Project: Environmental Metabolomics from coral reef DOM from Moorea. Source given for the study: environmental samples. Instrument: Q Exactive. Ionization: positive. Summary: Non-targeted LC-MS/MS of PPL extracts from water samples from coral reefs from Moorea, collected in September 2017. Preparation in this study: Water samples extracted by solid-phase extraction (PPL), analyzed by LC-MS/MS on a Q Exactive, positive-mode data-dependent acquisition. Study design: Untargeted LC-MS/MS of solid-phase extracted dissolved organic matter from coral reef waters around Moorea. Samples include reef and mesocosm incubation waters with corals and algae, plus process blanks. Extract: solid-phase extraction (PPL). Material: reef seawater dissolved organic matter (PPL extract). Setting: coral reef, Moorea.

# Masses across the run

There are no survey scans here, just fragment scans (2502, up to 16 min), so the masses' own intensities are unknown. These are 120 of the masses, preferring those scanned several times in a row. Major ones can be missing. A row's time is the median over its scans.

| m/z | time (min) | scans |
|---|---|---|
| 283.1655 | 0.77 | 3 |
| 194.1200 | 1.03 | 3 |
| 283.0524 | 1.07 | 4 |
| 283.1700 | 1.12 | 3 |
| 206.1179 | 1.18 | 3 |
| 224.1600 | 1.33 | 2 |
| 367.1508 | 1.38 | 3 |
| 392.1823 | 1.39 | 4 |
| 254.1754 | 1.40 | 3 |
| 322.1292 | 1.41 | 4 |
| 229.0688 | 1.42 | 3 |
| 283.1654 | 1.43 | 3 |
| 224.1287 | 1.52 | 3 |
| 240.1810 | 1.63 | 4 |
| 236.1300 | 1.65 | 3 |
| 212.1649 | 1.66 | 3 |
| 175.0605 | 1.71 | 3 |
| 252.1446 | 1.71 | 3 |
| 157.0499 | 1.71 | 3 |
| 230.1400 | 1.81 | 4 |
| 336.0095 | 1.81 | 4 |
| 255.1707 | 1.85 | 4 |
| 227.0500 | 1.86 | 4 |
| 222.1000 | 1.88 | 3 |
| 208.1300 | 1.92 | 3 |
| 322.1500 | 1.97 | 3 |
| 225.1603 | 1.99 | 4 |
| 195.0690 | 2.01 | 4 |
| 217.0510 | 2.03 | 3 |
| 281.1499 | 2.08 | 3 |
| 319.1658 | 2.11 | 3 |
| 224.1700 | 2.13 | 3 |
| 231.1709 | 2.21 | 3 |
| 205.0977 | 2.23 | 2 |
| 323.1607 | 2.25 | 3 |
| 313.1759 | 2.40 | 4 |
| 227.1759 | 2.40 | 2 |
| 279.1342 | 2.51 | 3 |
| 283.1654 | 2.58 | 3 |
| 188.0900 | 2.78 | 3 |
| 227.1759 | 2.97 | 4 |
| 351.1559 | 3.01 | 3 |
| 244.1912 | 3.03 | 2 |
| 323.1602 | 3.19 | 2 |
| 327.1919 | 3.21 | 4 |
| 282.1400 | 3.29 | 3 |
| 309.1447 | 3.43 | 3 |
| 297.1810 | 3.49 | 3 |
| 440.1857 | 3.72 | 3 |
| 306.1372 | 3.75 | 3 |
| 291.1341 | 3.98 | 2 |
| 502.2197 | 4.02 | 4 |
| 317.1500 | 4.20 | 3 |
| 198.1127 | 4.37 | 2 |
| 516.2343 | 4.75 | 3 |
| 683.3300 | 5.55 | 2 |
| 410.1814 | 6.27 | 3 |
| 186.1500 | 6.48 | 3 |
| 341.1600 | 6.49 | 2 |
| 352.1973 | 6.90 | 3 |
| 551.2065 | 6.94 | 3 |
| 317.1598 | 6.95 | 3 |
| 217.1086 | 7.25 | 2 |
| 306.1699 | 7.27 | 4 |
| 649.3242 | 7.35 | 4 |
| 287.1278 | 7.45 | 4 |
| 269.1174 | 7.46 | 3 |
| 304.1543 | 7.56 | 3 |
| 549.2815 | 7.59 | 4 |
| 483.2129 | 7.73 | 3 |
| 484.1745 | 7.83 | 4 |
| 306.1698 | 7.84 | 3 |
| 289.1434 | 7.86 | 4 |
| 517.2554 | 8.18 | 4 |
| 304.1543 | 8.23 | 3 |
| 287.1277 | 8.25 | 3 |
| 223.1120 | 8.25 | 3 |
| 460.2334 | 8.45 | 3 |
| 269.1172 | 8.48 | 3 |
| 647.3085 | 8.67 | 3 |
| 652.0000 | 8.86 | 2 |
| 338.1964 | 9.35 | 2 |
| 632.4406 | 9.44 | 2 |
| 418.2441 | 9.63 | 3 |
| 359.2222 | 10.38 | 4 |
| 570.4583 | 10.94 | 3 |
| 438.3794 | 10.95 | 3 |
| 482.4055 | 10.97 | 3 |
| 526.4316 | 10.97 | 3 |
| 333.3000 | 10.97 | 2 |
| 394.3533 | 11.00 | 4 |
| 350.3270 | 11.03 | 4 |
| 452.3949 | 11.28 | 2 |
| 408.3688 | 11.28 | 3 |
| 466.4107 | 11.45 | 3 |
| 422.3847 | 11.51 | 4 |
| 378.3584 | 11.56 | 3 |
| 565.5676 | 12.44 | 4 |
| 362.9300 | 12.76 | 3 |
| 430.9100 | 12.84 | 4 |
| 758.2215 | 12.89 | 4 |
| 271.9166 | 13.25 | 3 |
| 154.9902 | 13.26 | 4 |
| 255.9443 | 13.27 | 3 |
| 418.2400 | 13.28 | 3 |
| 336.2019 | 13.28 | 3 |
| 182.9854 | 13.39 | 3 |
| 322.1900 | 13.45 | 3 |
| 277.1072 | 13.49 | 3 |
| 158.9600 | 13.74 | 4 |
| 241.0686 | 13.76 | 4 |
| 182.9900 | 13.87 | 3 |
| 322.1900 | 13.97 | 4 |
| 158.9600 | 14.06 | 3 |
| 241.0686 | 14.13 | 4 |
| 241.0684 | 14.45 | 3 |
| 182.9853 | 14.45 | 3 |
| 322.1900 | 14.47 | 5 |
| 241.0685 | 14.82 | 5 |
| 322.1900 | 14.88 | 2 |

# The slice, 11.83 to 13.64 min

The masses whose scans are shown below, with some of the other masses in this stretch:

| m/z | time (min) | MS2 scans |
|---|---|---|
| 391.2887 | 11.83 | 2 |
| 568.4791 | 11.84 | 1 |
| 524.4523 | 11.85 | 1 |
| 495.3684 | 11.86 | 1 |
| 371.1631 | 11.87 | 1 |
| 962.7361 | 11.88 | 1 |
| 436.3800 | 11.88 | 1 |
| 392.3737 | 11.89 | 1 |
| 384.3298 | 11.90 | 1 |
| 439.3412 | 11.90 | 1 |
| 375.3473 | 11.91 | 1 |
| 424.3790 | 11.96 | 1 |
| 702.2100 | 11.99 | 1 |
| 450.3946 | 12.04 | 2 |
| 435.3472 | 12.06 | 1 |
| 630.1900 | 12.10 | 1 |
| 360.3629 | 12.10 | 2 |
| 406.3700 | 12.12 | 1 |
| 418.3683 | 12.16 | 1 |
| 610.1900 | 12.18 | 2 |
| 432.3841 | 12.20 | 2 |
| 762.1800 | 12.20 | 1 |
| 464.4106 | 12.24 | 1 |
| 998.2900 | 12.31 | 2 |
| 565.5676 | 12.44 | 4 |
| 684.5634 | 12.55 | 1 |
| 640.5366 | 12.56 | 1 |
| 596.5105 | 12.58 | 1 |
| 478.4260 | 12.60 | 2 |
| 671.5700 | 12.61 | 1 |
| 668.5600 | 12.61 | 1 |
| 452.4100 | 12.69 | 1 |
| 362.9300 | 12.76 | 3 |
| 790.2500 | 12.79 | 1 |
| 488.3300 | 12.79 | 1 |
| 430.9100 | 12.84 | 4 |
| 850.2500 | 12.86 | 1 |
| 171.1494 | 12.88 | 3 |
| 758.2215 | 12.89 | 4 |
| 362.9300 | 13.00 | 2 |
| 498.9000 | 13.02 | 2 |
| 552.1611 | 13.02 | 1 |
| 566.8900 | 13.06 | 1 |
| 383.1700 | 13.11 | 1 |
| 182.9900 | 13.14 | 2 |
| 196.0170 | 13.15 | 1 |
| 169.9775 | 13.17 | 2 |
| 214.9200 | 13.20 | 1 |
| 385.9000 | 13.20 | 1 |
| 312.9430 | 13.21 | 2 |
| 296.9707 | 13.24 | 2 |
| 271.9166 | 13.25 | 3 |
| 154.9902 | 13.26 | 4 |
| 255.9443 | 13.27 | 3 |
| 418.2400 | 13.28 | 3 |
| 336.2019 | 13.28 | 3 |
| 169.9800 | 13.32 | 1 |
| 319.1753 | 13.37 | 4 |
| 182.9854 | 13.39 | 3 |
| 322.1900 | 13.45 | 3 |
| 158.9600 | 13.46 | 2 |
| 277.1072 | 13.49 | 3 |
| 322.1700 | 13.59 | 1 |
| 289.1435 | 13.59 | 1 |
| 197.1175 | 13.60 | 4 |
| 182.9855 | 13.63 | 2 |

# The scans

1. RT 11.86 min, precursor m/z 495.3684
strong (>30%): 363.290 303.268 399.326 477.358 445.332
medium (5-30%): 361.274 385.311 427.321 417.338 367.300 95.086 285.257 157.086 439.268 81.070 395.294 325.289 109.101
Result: Ion formula C29H51O6+; adduct and structure open.
Annotated peaks: 477.358 = C29H49O5+ (H2O lost); 445.332 = C28H45O4+; 427.321 = C28H43O3+; 417.338 = C27H45O3+ (C2H6O3 lost); 399.326 = C27H43O2+; 395.294 = C27H39O2+; 385.311 = C26H41O2+; 367.300 = C26H39O+; 363.290 = C23H39O3+; 361.274 = C23H37O3+; 303.268 = C21H35O+; 285.257 = C21H33+; 157.086 = C8H13O3+; 109.101 = C8H13+; 95.086 = C7H11+; 81.070 = C6H9+

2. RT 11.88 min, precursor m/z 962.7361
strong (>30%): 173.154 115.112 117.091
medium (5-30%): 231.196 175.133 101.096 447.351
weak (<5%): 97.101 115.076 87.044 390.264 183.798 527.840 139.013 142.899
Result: Best ion formula, uncertain: C49H104NO16+.
Annotated peaks: 231.196 = C13H27O3+; 175.133 = C9H19O3+; 173.154 = C10H21O2+; 117.091 = C6H13O2+; 115.112 = C7H15O+; 101.096 = C6H13O+
Structure candidates for C49H100O16 [M+NH4]+, most likely first: CCCCOCC(C)OCC(C)OCC(C)OCC(C)OCC(C)OCC(C)OCC(C)OCC(C)OCC(C)OCC(C)OCC(C)OCC(C)OCC(C)OCC(C)OCC(C)O (in silico) (0.13); not listed (0.87)

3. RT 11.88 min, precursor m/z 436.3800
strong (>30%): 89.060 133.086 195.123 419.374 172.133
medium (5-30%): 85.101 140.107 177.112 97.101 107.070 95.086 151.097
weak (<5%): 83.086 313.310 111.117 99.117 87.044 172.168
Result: Best ion formula, uncertain: C27H50NO3+. A better scan would help confirm this.
Annotated peaks: 172.133 = C9H18NO2+; 140.107 = C8H14NO+; 107.070 = C4H11O3+; 97.101 = C7H13+; 95.086 = C7H11+; 85.101 = C6H13+

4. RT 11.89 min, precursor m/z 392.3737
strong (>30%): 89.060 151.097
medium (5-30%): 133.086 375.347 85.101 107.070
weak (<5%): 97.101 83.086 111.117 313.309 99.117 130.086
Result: [M+NH4]+ of C22H46O4; probably 2-[2-(2-hexadecoxyethoxy)ethoxy]ethanol, CCCCCCCCCCCCCCCCOCCOCCOCCO or a near isomer.
Annotated peaks: 375.347 = C22H47O4+ (NH3 lost); 151.097 = C6H15O4+; 107.070 = C4H11O3+; 85.101 = C6H13+

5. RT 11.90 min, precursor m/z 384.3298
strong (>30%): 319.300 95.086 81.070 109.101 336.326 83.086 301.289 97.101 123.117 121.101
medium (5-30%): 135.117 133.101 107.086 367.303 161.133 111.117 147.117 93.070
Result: Likely formula C23H45NOS ([M+H]+, ion C23H46NOS+).
Annotated peaks: 367.303 = C23H43OS+ (NH3 lost); 336.326 = C22H42NO+ (CH4S lost); 319.300 = C22H39O+; 301.289 = C22H37+; 161.133 = C12H17+; 147.117 = C11H15+; 135.117 = C10H15+; 133.101 = C10H13+; 123.117 = C9H15+; 121.101 = C9H13+; 111.117 = C8H15+; 109.101 = C8H13+; 107.086 = C8H11+; 97.101 = C7H13+; 95.086 = C7H11+; 93.070 = C7H9+; 83.086 = C6H11+; 81.070 = C6H9+

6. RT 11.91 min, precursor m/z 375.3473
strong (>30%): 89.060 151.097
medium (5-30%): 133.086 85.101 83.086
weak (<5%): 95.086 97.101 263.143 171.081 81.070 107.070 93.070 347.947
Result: Elutes with scan 4, and together they fit one molecule, C22H46O4, as [M+NH4]+ there and [M+H]+ here. The ion is then C22H47O4+.
Annotated peaks: 151.097 = C6H15O4+; 95.086 = C7H11+; 85.101 = C6H13+; 83.086 = C6H11+

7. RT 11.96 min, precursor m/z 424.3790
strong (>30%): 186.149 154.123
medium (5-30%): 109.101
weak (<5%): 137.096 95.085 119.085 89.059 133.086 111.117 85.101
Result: Likely formula C26H49NO3 ([M+H]+, ion C26H50NO3+).
Annotated peaks: 186.149 = C10H20NO2+; 154.123 = C9H16NO+; 109.101 = C8H13+

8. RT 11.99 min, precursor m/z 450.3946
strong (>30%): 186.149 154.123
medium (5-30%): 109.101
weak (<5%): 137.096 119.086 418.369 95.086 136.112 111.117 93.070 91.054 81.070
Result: Ion formula C28H52NO3+; adduct and structure open. Class: Fatty Acyls.
Annotated peaks: 186.149 = C10H20NO2+; 154.123 = C9H16NO+; 109.101 = C8H13+

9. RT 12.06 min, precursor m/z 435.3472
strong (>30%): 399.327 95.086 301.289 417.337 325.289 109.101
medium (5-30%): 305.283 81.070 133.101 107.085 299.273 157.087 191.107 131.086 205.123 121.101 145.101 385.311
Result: Ion formula C27H47O4+; adduct and structure open.
Annotated peaks: 417.337 = C27H45O3+ (H2O lost); 399.327 = C27H43O2+ (2 H2O lost); 385.311 = C26H41O2+; 325.289 = C24H37+; 301.289 = C22H37+; 299.273 = C22H35+; 205.123 = C13H17O2+; 191.107 = C12H15O2+; 157.087 = C8H13O3+; 145.101 = C11H13+; 133.101 = C10H13+; 131.086 = C10H11+; 121.101 = C9H13+; 109.101 = C8H13+; 107.085 = C8H11+; 95.086 = C7H11+; 81.070 = C6H9+

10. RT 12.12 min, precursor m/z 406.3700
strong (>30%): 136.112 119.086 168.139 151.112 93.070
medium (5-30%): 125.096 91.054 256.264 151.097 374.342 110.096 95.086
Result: Ion formula C26H48NO2+; adduct and structure open.
Annotated peaks: 374.342 = C25H44NO+ (CH4O lost); 256.264 = C16H34NO+; 168.139 = C10H18NO+; 151.112 = C10H15O+; 136.112 = C9H14N+; 125.096 = C8H13O+; 119.086 = C9H11+; 110.096 = C7H12N+; 95.086 = C7H11+; 93.070 = C7H9+; 91.054 = C7H7+

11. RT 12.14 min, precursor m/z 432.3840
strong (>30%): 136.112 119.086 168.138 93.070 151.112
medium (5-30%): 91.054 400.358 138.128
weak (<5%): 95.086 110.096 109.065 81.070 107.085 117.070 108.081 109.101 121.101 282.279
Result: Likely formula C28H49NO2 ([M+H]+, ion C28H50NO2+).
Annotated peaks: 400.358 = C27H46NO+ (CH4O lost); 168.138 = C10H18NO+; 151.112 = C10H15O+; 138.128 = C9H16N+; 136.112 = C9H14N+; 119.086 = C9H11+; 110.096 = C7H12N+; 95.086 = C7H11+; 93.070 = C7H9+; 91.054 = C7H7+

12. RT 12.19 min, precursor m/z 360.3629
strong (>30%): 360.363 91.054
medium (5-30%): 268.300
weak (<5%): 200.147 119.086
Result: Cetalkonium, CCCCCCCCCCCCCCCC[N+](C)(C)Cc1ccccc1 or a close isomer (C25H46N, [M]+).
Annotated peaks: 360.363 = C25H46N+ precursor; 268.300 = C18H38N+ (C7H8 lost); 91.054 = C7H7+

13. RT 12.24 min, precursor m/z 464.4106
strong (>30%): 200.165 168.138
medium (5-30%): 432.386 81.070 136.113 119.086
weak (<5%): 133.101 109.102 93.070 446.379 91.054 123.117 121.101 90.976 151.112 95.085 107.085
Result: Ion formula C29H54NO3+; adduct and structure open.
Annotated peaks: 200.165 = C11H22NO2+; 168.138 = C10H18NO+; 136.113 = C9H14N+; 119.086 = C9H11+; 81.070 = C6H9+

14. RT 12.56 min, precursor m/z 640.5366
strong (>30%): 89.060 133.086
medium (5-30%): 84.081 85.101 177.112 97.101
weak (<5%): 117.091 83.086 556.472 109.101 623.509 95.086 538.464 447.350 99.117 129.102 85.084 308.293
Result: Ion formula C34H74NO9+; adduct and structure open. Class: Organooxygen compounds.
Annotated peaks: 117.091 = C6H13O2+; 97.101 = C7H13+; 85.101 = C6H13+; 83.086 = C6H11+

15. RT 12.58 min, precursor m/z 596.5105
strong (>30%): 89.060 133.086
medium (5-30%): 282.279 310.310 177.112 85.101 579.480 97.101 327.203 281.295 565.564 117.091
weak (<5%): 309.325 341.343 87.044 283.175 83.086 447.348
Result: Ion formula C32H70NO8+; adduct and structure open.
Annotated peaks: 310.310 = C20H40NO+; 282.279 = C18H36NO+; 117.091 = C6H13O2+; 97.101 = C7H13+; 85.101 = C6H13+

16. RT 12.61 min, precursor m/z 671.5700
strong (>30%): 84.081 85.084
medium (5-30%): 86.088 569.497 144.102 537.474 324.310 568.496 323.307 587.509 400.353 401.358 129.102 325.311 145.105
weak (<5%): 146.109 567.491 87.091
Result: Low-mass fragments fit 144.102 C7H14NO2+, 129.102 C6H13N2O+, 84.081 C5H10N+. Commonly read as 84.081 (lysine or pipecolate immonium), though other structures fit.

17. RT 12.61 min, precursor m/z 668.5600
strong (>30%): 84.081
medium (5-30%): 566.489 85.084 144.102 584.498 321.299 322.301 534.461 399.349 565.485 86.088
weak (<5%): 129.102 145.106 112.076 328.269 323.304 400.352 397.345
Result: Low-mass fragments fit 144.102 C7H14NO2+, 84.081 C5H10N+. Commonly read as 84.081 (lysine or pipecolate immonium), though other structures fit.

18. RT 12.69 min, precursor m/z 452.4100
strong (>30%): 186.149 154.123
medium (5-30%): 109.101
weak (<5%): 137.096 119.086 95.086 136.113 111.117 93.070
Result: Ion formula C28H54NO3+; adduct and structure open.
Annotated peaks: 186.149 = C10H20NO2+; 154.123 = C9H16NO+; 109.101 = C8H13+

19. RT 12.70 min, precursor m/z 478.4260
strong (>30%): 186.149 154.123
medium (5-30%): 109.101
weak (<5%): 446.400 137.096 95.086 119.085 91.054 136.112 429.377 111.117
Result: Likely formula C30H55NO3 ([M+H]+, ion C30H56NO3+).
Annotated peaks: 446.400 = C29H52NO2+ (CH4O lost); 186.149 = C10H20NO2+; 154.123 = C9H16NO+; 137.096 = C9H13O+; 109.101 = C8H13+
Structure candidates for C30H55NO3 [M+H]+, most likely first: CCCCCCCCC=CCCCCCCCCCC(=O)NCC1(CC(=O)OC)CCCCC1 (in silico) (0.14); not listed (0.86)

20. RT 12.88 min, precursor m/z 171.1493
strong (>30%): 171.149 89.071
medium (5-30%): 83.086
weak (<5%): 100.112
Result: Likely formula C9H18N2O ([M+H]+, ion C9H19N2O+).
Annotated peaks: 171.149 = C9H19N2O+ precursor; 89.071 = C3H9N2O+ (C6H10 lost); 83.086 = C6H11+ (C3H8N2O lost)
Structure candidates for C9H18N2O [M+H]+, most likely first: 2-amino-N-cyclohexylpropanamide, CC(N)C(=O)NC1CCCCC1 (0.08); 2-(methylamino)-N-(1-methylcyclopentyl)acetamide, CNCC(=O)NC1(C)CCCC1 (0.04); 1-Cyclohexyl-3-ethylurea, CCNC(=O)NC1CCCCC1 (0.04); not listed (0.84)

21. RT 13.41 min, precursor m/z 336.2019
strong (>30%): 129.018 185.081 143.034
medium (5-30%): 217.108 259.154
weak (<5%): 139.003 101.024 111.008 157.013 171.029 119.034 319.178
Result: Likely formula C15H26O7 ([M+NH4]+, ion C15H30NO7+). Class: Carboxylic acids and derivatives.
Annotated peaks: 259.154 = C13H23O5+ (C2H7NO2 lost); 217.108 = C10H17O5+; 143.034 = C6H7O4+; 129.018 = C5H5O4+; 101.024 = C4H5O3+
Structure candidates for C15H26O7 [M+NH4]+, most likely first: CCCCOC(=O)CC(O)(CC(=O)OCCCC)C(=O)OC (in silico) (0.08); CCCCOC(=O)CC(O)(CC(=O)OC)C(=O)OCCCC (in silico) (0.04); not listed (0.88)

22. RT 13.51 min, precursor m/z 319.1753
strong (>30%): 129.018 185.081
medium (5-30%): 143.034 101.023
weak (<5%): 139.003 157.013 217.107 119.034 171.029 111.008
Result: Likely formula C15H26O7 ([M+H]+, ion C15H27O7+).
Annotated peaks: 185.081 = C9H13O4+; 157.013 = C6H5O5+; 143.034 = C6H7O4+; 129.018 = C5H5O4+; 101.023 = C4H5O3+
Structure candidates for C15H26O7 [M+H]+, most likely first: CCCCOC(=O)CC(O)(CC(=O)OCCCC)C(=O)OC (in silico) (0.12); CCCCOC(=O)CC(O)(CC(=O)OC)C(=O)OCCCC (in silico) (0.07); CCCCOC(CC(=O)OC)(CC(=O)OCCC)C(=O)OC (0.03); not listed (0.78)

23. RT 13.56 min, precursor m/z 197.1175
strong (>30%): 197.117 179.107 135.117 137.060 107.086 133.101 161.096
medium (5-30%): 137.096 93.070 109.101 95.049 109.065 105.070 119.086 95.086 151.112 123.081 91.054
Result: Putatively Loliolide (C11H16O3, [M+H]+): CC1(C)CC(O)CC2(C)OC(=O)C=C12.
Annotated peaks: 197.117 = C11H17O3+ precursor; 179.107 = C11H15O2+ (H2O lost); 161.096 = C11H13O+ (2 H2O lost); 151.112 = C10H15O+ (CH2O2 lost); 137.096 = C9H13O+ (C2H4O2 lost); 137.060 = C8H9O2+ (C3H8O lost); 135.117 = C10H15+ (CH2O3 lost); 133.101 = C10H13+ (CH2O2 + H2O lost); 123.081 = C8H11O+ (C3H6O2 lost); 119.086 = C9H11+ (C2H6O3 lost); 109.101 = C8H13+ (C3H4O3 lost); 109.065 = C7H9O+ (C4H8O2 lost); 107.086 = C8H11+ (C3H6O3 lost); 105.070 = C8H9+ (C3H8O3 lost); 95.086 = C7H11+; 95.049 = C6H7O+; 93.070 = C7H9+; 91.054 = C7H7+

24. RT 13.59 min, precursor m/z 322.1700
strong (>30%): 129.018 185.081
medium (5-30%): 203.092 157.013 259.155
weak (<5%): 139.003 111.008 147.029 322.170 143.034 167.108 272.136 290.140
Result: No confident match or formula.

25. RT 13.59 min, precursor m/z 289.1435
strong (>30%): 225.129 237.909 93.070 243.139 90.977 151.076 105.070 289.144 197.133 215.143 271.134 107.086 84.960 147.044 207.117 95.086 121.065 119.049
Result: Likely formula C17H20O4 ([M+H]+, ion C17H21O4+).
Annotated peaks: 289.144 = C17H21O4+ precursor; 271.134 = C17H19O3+ (H2O lost); 243.139 = C16H19O2+ (CH2O2 lost); 225.129 = C16H17O+ (CH2O2 + H2O lost); 215.143 = C15H19O+ (C2H2O3 lost); 207.117 = C16H15+; 197.133 = C15H17+ (C2H4O4 lost); 151.076 = C9H11O2+; 147.044 = C9H7O2+; 121.065 = C8H9O+; 119.049 = C8H7O+; 107.086 = C8H11+; 105.070 = C8H9+; 95.086 = C7H11+; 93.070 = C7H9+

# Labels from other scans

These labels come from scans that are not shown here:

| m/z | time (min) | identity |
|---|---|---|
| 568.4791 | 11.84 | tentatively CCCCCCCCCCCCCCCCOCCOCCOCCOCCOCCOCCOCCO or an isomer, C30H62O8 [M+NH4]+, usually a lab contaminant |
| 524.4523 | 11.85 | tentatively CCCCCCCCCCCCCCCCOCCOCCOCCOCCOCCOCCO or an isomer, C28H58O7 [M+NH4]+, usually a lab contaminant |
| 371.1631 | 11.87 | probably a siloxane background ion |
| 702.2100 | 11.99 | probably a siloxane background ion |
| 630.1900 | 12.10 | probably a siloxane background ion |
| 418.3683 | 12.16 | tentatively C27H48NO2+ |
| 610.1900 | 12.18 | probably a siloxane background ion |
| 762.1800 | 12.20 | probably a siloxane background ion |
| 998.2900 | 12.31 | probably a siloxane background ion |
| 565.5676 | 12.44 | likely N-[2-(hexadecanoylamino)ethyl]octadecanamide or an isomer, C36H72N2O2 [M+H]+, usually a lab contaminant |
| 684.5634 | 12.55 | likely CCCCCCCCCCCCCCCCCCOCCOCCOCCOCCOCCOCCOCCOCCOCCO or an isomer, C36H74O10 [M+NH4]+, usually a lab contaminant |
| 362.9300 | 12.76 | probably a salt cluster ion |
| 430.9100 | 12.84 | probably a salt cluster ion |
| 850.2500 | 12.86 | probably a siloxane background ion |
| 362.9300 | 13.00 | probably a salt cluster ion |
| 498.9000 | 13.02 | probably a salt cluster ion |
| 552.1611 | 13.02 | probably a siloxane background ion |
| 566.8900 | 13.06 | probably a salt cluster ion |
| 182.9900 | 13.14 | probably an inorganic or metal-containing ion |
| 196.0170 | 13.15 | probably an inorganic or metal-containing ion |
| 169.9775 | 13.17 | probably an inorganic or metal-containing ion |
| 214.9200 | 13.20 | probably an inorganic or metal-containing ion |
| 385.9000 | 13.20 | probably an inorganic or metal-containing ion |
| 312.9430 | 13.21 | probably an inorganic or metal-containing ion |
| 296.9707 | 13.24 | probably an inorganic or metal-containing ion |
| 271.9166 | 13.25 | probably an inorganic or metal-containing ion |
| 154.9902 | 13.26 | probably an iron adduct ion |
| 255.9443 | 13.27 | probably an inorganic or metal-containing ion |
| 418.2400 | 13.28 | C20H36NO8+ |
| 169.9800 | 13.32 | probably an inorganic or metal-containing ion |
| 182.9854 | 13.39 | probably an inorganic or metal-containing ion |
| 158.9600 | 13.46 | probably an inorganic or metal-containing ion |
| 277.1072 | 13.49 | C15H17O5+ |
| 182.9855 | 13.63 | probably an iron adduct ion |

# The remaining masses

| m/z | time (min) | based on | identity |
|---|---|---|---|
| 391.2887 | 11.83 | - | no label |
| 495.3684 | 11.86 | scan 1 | C29H51O6+ |
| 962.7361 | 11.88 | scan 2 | tentatively C49H104NO16+ |
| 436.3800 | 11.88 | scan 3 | tentatively C27H50NO3+ |
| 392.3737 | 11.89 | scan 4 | likely 2-[2-(2-hexadecoxyethoxy)ethoxy]ethanol or an isomer, C22H46O4 [M+NH4]+, usually a lab contaminant |
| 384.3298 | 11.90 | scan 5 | probably C23H45NOS [M+H]+ |
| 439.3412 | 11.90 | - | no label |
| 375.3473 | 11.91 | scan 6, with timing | probably [M+H]+ of the molecule that gives 392.3737 (likely 2-[2-(2-hexadecoxyethoxy)ethoxy]ethanol or an isomer), usually a lab contaminant |
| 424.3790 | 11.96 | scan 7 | probably C26H49NO3 [M+H]+ |
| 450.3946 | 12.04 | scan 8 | C28H52NO3+ |
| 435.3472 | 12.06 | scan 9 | C27H47O4+ |
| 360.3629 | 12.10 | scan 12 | Cetalkonium or an isomer, C25H46N [M]+, usually a lab contaminant |
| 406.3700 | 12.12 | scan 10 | C26H48NO2+ |
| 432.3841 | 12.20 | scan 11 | probably C28H49NO2 [M+H]+ |
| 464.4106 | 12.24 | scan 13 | C29H54NO3+ |
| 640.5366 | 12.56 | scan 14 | C34H74NO9+ |
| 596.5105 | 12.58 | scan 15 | C32H70NO8+ |
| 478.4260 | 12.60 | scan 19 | probably C30H55NO3 [M+H]+ |
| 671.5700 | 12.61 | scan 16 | no label |
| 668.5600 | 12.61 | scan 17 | no label |
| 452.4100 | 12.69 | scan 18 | C28H54NO3+ |
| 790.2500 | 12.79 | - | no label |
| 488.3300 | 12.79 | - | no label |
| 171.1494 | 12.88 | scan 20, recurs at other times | probably C9H18N2O [M+H]+ (perhaps background, or a peak's tail) |
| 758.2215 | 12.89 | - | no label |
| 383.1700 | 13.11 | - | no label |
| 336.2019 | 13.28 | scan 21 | probably C15H26O7 [M+NH4]+ |
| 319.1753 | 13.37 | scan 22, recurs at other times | probably C15H26O7 [M+H]+ (perhaps background, or a peak's tail) |
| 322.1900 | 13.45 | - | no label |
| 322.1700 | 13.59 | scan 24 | no label |
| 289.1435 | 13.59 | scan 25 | probably C17H20O4 [M+H]+ |
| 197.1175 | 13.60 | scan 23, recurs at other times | putatively Loliolide, C11H16O3 [M+H]+ (perhaps background, or a peak's tail) |

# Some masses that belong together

- At 11.89 min, 2 masses probably come from one molecule, likely 2-[2-(2-hexadecoxyethoxy)ethoxy]ethanol or an isomer (C22H46O4), usually a lab contaminant: 392.3737 [M+NH4]+ and 375.3473 [M+H]+.